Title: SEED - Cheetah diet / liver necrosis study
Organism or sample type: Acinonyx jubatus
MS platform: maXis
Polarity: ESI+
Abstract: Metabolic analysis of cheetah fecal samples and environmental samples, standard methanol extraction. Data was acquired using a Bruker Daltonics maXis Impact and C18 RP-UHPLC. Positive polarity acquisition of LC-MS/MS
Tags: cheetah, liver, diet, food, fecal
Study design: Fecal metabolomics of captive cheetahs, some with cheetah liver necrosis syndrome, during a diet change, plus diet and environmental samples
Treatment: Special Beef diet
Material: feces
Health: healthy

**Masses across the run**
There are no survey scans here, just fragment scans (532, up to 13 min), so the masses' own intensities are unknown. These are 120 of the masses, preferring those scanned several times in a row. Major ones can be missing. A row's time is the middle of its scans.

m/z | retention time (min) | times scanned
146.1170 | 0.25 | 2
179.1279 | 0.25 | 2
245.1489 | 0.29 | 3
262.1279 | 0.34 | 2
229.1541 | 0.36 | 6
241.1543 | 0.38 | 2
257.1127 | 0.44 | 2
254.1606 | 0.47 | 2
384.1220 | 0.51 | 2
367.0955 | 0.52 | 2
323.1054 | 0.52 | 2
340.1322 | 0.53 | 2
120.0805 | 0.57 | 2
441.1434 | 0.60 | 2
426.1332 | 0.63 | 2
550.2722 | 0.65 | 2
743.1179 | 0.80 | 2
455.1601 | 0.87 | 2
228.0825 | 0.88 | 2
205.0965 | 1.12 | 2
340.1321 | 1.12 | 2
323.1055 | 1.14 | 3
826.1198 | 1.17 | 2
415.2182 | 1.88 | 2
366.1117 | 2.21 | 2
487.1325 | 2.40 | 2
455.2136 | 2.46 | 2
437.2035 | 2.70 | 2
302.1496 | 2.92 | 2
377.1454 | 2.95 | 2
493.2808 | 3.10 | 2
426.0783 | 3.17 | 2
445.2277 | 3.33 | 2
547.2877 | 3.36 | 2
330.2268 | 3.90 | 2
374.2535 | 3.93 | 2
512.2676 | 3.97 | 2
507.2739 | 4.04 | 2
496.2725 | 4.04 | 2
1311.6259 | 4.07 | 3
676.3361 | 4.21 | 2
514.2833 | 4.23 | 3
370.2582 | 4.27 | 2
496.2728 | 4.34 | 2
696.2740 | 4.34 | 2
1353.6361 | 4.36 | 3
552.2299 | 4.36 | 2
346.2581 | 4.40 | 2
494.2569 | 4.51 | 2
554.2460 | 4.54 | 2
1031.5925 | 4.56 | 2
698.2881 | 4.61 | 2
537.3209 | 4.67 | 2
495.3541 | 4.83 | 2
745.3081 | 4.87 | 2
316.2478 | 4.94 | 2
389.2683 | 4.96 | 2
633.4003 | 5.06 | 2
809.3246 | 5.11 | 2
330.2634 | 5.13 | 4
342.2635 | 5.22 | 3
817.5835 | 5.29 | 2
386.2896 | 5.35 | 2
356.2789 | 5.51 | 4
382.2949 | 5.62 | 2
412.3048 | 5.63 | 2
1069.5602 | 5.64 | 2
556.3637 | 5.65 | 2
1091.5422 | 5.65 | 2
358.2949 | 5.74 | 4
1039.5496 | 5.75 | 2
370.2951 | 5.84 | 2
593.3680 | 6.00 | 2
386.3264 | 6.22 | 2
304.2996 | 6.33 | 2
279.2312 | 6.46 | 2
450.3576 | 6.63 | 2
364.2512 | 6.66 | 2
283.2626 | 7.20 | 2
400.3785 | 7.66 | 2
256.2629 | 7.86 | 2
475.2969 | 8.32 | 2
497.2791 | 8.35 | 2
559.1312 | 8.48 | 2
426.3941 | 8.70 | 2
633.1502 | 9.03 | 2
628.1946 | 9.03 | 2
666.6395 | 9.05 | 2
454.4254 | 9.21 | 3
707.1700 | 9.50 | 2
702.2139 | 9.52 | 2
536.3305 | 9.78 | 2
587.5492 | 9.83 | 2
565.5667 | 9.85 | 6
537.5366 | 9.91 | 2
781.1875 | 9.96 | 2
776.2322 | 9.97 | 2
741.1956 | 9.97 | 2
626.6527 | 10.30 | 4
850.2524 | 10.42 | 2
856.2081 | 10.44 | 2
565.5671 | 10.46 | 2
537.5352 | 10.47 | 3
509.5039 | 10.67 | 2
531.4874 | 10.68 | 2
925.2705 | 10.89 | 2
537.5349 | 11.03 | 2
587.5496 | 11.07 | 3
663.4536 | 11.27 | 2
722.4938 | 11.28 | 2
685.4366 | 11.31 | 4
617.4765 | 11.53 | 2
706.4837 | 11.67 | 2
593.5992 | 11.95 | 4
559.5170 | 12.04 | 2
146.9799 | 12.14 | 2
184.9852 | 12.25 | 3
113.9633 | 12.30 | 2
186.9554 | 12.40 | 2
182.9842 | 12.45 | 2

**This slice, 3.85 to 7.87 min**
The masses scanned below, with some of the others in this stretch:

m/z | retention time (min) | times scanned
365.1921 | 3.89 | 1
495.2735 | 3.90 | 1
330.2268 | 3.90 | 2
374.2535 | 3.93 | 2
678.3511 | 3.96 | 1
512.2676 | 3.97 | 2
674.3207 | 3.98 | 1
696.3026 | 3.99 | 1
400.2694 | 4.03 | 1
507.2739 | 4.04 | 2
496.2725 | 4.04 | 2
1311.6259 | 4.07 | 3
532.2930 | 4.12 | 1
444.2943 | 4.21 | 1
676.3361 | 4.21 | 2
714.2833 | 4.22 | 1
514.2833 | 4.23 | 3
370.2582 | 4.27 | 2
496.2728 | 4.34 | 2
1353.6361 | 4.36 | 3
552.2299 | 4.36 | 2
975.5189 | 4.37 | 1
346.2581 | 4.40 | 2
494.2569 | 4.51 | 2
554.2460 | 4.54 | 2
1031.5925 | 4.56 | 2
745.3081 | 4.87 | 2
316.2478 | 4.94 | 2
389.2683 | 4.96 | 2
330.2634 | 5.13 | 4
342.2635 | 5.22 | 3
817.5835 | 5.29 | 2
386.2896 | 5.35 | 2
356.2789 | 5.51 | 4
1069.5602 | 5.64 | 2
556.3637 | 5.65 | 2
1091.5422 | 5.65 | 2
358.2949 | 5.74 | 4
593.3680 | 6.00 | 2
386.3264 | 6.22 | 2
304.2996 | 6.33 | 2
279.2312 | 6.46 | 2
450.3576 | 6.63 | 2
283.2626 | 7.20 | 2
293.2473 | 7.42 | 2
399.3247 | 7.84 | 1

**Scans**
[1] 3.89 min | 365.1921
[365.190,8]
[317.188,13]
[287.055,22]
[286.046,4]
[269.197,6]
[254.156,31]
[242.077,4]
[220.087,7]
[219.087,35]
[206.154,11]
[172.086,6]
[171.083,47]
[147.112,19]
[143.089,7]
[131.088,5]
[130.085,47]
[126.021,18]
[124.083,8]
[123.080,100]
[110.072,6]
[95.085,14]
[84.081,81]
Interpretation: Likely formula C16H32N2O3S2 ([M+H]+, ion C16H33N2O3S2+). Class: Carboxylic acids and derivatives.
Chance of each structure for C16H32N2O3S2 [M+H]+:
- CSCCC(CCCCC(=O)NCCCCC(N)C(=O)O)SC (in silico): 18%
- none of these: 82%
Fragment ions:
- 365.190: C16H33N2O3S2+ precursor
- 317.188: C15H29N2O3S+
- 254.156: C14H24NOS+
- 219.087: C10H19OS2+
- 206.154: C13H20NO+
- 171.083: C9H15OS+
- 147.112: C6H15N2O2+
- 143.089: C8H15S+
- 130.085: C6H12NO2+
- 126.021: C2H8NO3S+
- 123.080: C8H11O+
- 95.085: C7H11+
- 84.081: C5H10N+

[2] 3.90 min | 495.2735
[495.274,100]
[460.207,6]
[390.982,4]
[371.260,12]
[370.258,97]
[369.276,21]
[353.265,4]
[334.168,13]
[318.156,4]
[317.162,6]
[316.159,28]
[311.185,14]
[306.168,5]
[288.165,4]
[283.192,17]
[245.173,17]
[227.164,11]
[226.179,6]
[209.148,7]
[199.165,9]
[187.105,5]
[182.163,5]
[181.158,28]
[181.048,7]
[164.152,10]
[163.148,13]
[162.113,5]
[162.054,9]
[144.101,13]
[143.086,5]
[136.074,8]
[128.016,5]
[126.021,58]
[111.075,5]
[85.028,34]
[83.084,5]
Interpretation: Likely formula C22H42N2O8S ([M+H]+, ion C22H43N2O8S+).
Chance of each structure for C22H42N2O8S [M+H]+:
- C[N+](C)(C)CC(CC(=O)[O-])OC(=O)CCCCCCCCCCCC(=O)NCCS(=O)(=O)O (in silico): 21%
- none of these: 79%
Fragment ions:
- 495.274: C22H43N2O8S+ precursor
- 370.258: C20H36NO5+
- 353.265: C16H37N2O6+
- 334.168: C15H28NO5S+
- 311.185: C17H27O5+
- 283.192: C19H25NO+•
- 227.164: C13H23O3+
- 226.179: C13H24NO2+
- 209.148: C8H21N2O4+
- 181.158: C12H21O+
- 181.048: C9H9O4+
- 163.148: C12H19+
- 162.113: C7H16NO3+
- 162.054: C9H8NO2+
- 144.101: C7H14NO2+
- 143.086: C11H11+
- 128.016: C5H6NOS+
- 126.021: C2H8NO3S+
- 85.028: C4H5O2+
- 83.084: C6H11+

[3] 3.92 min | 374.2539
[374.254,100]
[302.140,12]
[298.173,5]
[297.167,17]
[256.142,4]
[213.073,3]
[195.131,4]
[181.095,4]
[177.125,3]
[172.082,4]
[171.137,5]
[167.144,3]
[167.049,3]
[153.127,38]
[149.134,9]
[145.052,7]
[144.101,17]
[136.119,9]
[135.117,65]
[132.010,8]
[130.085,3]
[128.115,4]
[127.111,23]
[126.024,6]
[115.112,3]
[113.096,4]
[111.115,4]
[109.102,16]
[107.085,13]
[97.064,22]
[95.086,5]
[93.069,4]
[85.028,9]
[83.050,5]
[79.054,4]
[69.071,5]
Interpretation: Likely formula C19H35NO6 ([M+H]+, ion C19H36NO6+).
Chance of each structure for C19H35NO6 [M+H]+:
- CCCCCC(O)C1CCC(CC(=O)OC(CC(=O)[O-])C[N+](C)(C)C)O1 (in silico): 12%
- none of these: 88%
Fragment ions:
- 374.254: C19H36NO6+ precursor
- 171.137: C10H19O2+
- 167.049: C12H7O+
- 153.127: C10H17O+
- 145.052: C9H7NO+•
- 144.101: C7H14NO2+
- 135.117: C10H15+
- 130.085: C6H12NO2+
- 127.111: C8H15O+
- 115.112: C7H15O+
- 113.096: C7H13O+
- 107.085: C8H11+
- 97.064: C6H9O+
- 95.086: C7H11+
- 93.069: C7H9+
- 85.028: C4H5O2+
- 79.054: C6H7+

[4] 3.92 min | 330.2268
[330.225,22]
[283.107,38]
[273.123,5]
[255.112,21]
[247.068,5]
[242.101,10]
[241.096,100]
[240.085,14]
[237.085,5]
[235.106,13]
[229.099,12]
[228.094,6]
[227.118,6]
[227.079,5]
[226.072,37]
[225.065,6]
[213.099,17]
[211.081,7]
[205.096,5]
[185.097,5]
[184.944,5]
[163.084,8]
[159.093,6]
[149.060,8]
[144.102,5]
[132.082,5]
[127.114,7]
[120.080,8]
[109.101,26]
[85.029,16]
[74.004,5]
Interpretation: Ion formula C17H32NO5+; adduct and structure open. A better scan would help confirm this. Much of the strong signal is not assigned to this ion.

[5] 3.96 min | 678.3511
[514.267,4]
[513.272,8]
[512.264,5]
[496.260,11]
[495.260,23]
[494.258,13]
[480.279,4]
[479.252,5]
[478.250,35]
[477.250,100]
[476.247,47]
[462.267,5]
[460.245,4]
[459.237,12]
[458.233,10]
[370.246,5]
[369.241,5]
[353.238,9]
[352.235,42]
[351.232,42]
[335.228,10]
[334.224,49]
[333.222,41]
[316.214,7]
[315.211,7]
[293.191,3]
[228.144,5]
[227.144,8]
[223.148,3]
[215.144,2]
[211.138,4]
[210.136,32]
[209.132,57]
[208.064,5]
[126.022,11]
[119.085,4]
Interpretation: [M+H]+ of C32H55NO12S; a weak lead is CC(CCC(=O)NCCS(=O)(=O)O)C1CCC2C3C(O)CC4CC(OC5OC(CO)C(O)C(O)C5O)CCC4(C)C3CC(O)C12C or something close to it. Class: Steroids and steroid derivatives. A better scan would help confirm this.
Chance of each structure for C32H55NO12S [M+H]+:
- CC(CCC(=O)NCCS(=O)(=O)O)C1CCC2C3C(O)CC4CC(OC5OC(CO)C(O)C(O)C5O)CCC4(C)C3CC(O)C12C: 35%
- none of these: 65%
Fragment ions:
- 513.272: C23H45O10S+
- 495.260: C23H43O9S+
- 494.258: C22H40NO11+
- 480.279: C22H42NO10+
- 477.250: C23H41O8S+
- 476.247: C22H38NO10+
- 462.267: C22H40NO9+
- 369.241: C24H33O3+
- 351.232: C24H31O2+
- 333.222: C24H29O+
- 315.211: C24H27+
- 209.132: C16H17+
- 208.064: C7H14NO4S+
- 126.022: C2H8NO3S+

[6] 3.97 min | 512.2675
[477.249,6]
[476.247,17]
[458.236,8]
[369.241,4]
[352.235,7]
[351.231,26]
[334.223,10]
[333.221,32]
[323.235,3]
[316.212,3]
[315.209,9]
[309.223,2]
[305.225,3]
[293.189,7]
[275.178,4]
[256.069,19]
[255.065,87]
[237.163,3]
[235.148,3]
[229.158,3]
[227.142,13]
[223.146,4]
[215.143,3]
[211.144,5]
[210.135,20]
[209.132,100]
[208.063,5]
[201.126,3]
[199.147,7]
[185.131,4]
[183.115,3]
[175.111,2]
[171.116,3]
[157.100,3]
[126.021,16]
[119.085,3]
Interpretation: Likely formula C26H41NO7S ([M+H]+, ion C26H42NO7S+). Class: Steroids and steroid derivatives.
Chance of each structure for C26H41NO7S [M+H]+:
- CC(CCC(=O)NCCS(=O)(=O)O)C1CCC2C3C(O)CC4=CC(=O)CCC4(C)C3CC(O)C12C (in silico): 11%
- none of these: 89%
Fragment ions:
- 476.247: C26H38NO5S+
- 458.236: C26H36NO4S+
- 351.231: C24H31O2+
- 333.221: C24H29O+
- 255.065: C15H11O4+
- 227.142: C16H19O+
- 209.132: C16H17+
- 208.063: C7H14NO4S+
- 199.147: C15H19+
- 126.021: C2H8NO3S+

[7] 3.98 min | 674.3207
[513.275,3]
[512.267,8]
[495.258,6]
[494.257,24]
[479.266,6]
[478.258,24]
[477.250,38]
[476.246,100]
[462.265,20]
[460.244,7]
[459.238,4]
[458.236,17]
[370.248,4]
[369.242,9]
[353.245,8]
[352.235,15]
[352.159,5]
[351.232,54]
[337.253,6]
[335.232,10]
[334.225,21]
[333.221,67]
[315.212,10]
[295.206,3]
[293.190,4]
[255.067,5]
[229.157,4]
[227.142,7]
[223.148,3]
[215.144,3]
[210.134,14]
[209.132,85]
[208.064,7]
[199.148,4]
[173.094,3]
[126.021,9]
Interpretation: Best ion formula, uncertain: C32H52NO12S+.
Chance of each structure for C32H51NO12S [M+H]+:
- CC(CCC(=O)NCCS(=O)(=O)O)C1CCC2C3C(O)CC4=CC(=O)CCC4(C)C3CC(OC3OC(CO)C(O)C(O)C3O)C12C (in silico): 8%
- CC(CCC(=O)NCCS(=O)(=O)O)C1CCC2C3C(OC4OC(CO)C(O)C(O)C4O)CC4=CC(=O)CCC4(C)C3CC(O)C12C (in silico): 4%
- none of these: 88%
Fragment ions:
- 512.267: C26H42NO7S+
- 494.257: C26H40NO6S+
- 479.266: C23H43O8S+
- 478.258: C29H36NO5+
- 476.246: C26H38NO5S+
- 462.265: C26H40NO4S+
- 369.242: C24H33O3+
- 352.159: C14H26NO9+
- 351.232: C24H31O2+
- 337.253: C24H33O+
- 333.221: C24H29O+
- 229.157: C16H21O+
- 227.142: C16H19O+
- 209.132: C16H17+
- 208.064: C7H14NO4S+
- 199.148: C15H19+
- 126.021: C2H8NO3S+

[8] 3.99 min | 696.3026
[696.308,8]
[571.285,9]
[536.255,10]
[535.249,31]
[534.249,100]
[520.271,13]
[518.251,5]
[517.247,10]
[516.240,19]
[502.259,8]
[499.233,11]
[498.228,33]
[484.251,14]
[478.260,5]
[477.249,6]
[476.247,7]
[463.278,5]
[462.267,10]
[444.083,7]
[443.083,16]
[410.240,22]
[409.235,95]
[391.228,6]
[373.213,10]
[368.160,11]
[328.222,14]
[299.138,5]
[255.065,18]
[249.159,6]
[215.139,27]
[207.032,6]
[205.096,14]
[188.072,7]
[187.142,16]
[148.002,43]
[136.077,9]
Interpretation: Best ion formula, uncertain: C32H51NNaO12S+.
Chance of each structure for C32H51NO12S [M+Na]+:
- CC(CCC(=O)NCCS(=O)(=O)O)C1CCC2C3C(O)CC4=CC(=O)CCC4(C)C3CC(OC3OC(CO)C(O)C(O)C3O)C12C (in silico): 14%
- none of these: 86%
Fragment ions:
- 696.308: C32H51NNaO12S+ precursor
- 571.285: C30H44NaO9+
- 534.249: C26H41NNaO7S+
- 517.247: C25H41O9S+
- 516.240: C22H39NNaO11+
- 502.259: C26H41NNaO5S+
- 443.083: C16H22NNaO10S+•
- 409.235: C24H34NaO4+
- 215.139: C13H20NaO+
- 207.032: C7H11O5S+
- 188.072: C6H15NNaO2S+

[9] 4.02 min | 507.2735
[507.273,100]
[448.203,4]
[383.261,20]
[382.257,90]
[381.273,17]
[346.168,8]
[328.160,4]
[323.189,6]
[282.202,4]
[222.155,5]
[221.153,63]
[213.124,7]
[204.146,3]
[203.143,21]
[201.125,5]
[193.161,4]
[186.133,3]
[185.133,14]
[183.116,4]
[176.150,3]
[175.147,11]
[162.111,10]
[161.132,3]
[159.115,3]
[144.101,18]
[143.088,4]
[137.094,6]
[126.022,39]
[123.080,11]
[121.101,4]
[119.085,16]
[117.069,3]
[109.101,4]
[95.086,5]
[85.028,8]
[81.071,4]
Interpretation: Best ion formula, uncertain: C23H43N2O8S+.
Fragment ions:
- 507.273: C23H43N2O8S+ precursor
- 382.257: C21H36NO5+
- 381.273: C21H37N2O4+
- 346.168: C16H28NO5S+
- 221.153: C14H21O2+
- 203.143: C14H19O+
- 185.133: C14H17+
- 183.116: C14H15+
- 175.147: C13H19+
- 162.111: C7H16NO3+
- 144.101: C7H14NO2+
- 143.088: C8H15S+
- 126.022: C2H8NO3S+
- 123.080: C8H11O+
- 121.101: C9H13+
- 119.085: C9H11+
- 109.101: C8H13+
- 95.086: C7H11+
- 85.028: C4H5O2+

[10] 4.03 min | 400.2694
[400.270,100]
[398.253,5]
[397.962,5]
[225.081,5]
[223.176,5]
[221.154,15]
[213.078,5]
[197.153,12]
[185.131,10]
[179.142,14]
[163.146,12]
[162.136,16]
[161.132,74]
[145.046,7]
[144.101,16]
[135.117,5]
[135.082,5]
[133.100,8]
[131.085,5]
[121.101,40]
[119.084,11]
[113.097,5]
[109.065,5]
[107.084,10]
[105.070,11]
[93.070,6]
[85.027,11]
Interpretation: Likely formula C21H37NO6 ([M+H]+, ion C21H38NO6+).
Fragment ions:
- 400.270: C21H38NO6+ precursor
- 221.154: C14H21O2+
- 197.153: C12H21O2+
- 179.142: C12H19O+
- 161.132: C12H17+
- 144.101: C7H14NO2+
- 135.117: C10H15+
- 131.085: C10H11+
- 121.101: C9H13+
- 109.065: C7H9O+
- 107.084: C8H11+
- 105.070: C8H9+
- 93.070: C7H9+
- 85.027: C4H5O2+

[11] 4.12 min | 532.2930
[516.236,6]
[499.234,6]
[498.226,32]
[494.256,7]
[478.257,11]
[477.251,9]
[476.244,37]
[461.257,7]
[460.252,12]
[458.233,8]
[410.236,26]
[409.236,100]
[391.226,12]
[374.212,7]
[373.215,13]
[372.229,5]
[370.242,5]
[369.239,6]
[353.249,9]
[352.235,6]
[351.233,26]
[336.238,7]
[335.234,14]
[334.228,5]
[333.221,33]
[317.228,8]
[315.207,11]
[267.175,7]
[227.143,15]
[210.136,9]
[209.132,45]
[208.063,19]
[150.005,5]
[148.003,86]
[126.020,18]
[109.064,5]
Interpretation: Best ion formula, uncertain: C26H46NO8S+.

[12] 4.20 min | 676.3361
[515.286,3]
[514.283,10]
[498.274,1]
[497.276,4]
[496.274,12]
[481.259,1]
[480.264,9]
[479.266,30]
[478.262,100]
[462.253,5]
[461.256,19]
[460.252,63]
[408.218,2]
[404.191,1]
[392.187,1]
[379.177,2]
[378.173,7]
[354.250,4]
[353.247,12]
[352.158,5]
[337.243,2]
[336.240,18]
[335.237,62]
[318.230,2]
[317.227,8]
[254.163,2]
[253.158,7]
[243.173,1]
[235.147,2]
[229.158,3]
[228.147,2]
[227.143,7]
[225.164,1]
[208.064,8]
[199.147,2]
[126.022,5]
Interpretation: Likely formula C32H53NO12S ([M+H]+, ion C32H54NO12S+). Class: Steroids and steroid derivatives.
Fragment ions:
- 514.283: C26H44NO7S+
- 496.274: C22H42NO11+
- 460.252: C22H38NO9+
- 378.173: C20H28NO4S+
- 353.247: C24H33O2+
- 352.158: C18H26NO4S+
- 335.237: C24H31O+
- 317.227: C24H29+
- 253.158: C18H21O+
- 227.143: C16H19O+
- 208.064: C7H14NO4S+
- 126.022: C2H8NO3S+

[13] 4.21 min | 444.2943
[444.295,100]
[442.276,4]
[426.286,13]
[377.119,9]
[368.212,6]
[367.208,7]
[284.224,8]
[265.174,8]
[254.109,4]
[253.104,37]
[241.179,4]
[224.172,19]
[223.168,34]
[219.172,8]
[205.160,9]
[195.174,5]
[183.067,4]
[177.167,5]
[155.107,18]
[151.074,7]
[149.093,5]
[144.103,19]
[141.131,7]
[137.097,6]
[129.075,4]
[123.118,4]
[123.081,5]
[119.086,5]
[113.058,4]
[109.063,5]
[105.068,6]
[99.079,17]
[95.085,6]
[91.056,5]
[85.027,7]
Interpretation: Best ion formula, uncertain: C23H42NO7+. A better scan would help confirm this.

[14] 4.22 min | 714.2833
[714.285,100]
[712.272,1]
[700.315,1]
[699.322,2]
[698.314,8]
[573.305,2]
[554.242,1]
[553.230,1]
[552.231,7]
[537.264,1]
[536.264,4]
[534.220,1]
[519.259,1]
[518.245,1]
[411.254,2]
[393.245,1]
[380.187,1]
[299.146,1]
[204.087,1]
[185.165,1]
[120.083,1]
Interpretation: Mass differences fit C6H10O5 to 552.231, C6H12O6 to 534.220. Formula: undetermined. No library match.

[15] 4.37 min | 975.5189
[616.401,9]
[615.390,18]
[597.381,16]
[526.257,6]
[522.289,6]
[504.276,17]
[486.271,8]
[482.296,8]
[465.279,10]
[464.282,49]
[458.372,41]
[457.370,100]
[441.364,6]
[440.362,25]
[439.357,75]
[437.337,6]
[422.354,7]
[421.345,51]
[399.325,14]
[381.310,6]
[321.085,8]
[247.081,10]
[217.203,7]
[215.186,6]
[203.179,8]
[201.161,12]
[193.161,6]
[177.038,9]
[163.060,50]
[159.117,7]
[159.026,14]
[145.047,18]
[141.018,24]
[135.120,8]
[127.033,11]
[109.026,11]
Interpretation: Likely formula C48H78O20 ([M+H]+, ion C48H79O20+).
Fragment ions:
- 615.390: C36H55O8+
- 597.381: C29H57O12+
- 465.279: C33H37O2+
- 439.357: C30H47O2+
- 421.345: C30H45O+
- 399.325: C27H43O2+
- 247.081: C10H15O7+
- 203.179: C15H23+
- 163.060: C6H11O5+
- 159.117: C12H15+
- 141.018: C6H5O4+

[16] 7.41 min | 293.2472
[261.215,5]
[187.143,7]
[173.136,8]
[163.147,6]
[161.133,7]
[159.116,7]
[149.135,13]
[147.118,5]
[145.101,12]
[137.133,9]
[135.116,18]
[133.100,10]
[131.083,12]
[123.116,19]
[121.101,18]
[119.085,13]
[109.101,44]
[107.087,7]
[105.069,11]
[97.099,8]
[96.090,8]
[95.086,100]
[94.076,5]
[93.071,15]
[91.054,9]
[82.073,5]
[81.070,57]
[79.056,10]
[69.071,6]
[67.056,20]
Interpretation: A weak lead: FA 18:3 methyl ester, C19H32O2, [M+H]+.
Fragment ions:
- 163.147: C12H19+
- 161.133: C12H17+
- 159.116: C12H15+
- 145.101: C11H13+
- 137.133: C10H17+
- 135.116: C10H15+
- 133.100: C10H13+
- 123.116: C9H15+
- 121.101: C9H13+
- 119.085: C9H11+
- 109.101: C8H13+
- 105.069: C8H9+
- 95.086: C7H11+
- 93.071: C7H9+
- 91.054: C7H7+
- 81.070: C6H9+

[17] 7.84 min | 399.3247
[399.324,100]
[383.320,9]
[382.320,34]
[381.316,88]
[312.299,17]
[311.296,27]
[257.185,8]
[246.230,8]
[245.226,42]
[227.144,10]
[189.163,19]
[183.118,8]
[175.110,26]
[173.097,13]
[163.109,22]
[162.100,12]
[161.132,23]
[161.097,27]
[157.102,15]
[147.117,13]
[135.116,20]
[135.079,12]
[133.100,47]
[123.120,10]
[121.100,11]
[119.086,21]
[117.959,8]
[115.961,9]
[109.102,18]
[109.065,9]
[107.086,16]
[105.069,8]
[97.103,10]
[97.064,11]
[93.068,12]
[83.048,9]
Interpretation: Best ion formula, uncertain: C27H43O2+. The call may need more than this one scan.

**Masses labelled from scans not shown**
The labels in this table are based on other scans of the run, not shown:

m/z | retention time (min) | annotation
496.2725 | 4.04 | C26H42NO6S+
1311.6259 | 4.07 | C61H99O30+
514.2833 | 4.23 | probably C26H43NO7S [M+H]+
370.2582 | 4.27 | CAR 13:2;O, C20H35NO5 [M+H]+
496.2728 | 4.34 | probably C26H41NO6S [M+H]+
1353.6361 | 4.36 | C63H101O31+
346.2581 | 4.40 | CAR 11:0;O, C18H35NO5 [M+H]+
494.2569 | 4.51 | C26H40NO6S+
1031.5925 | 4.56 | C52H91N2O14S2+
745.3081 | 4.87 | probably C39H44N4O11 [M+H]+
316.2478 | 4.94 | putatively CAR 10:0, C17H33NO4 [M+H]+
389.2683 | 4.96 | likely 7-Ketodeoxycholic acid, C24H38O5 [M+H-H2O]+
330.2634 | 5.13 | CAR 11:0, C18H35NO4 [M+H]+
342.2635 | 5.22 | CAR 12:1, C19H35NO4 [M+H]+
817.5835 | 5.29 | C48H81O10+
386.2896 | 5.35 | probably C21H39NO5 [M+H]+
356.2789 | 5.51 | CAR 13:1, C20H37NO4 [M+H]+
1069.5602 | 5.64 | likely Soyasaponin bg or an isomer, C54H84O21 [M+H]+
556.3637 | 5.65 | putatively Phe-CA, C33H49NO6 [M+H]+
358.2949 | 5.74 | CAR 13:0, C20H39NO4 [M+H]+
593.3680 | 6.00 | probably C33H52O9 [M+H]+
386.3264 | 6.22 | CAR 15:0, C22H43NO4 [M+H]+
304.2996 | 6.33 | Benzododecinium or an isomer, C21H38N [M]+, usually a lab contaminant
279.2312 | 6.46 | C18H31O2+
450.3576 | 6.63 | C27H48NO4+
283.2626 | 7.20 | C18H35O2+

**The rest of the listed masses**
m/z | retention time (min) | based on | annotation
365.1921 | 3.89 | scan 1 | probably C16H32N2O3S2 [M+H]+
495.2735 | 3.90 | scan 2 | probably C22H42N2O8S [M+H]+
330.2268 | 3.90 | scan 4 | probably C17H32NO5+ (the spectrum may be mixed)
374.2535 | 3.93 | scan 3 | probably C19H35NO6 [M+H]+
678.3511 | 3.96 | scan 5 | tentatively CC(CCC(=O)NCCS(=O)(=O)O)C1CCC2C3C(O)CC4CC(OC5OC(CO)C(O)C(O)C5O)CCC4(C)C3CC(O)C12C or an isomer, C32H55NO12S [M+H]+
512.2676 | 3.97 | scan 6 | probably C26H41NO7S [M+H]+
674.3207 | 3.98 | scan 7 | tentatively C32H52NO12S+
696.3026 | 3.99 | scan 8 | tentatively C32H51NNaO12S+
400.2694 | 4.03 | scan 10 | probably C21H37NO6 [M+H]+
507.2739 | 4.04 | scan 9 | tentatively C23H43N2O8S+
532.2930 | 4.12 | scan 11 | tentatively C26H46NO8S+
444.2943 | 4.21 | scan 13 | tentatively C23H42NO7+
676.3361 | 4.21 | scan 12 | probably C32H53NO12S [M+H]+
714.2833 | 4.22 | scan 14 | unknown
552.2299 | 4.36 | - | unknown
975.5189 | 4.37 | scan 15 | probably C48H78O20 [M+H]+
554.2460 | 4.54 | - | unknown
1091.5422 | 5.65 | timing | probably [M+Na]+ of the molecule that gives 1069.5602 (likely Soyasaponin bg or an isomer)
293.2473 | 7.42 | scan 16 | tentatively FA 18:3 methyl ester, C19H32O2 [M+H]+
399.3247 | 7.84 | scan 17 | tentatively C27H43O2+

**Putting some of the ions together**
- At 5.64 min, 2 masses probably come from one molecule, likely Soyasaponin bg or an isomer (C54H84O21): 1069.5602 [M+H]+ and 1091.5422 [M+Na]+.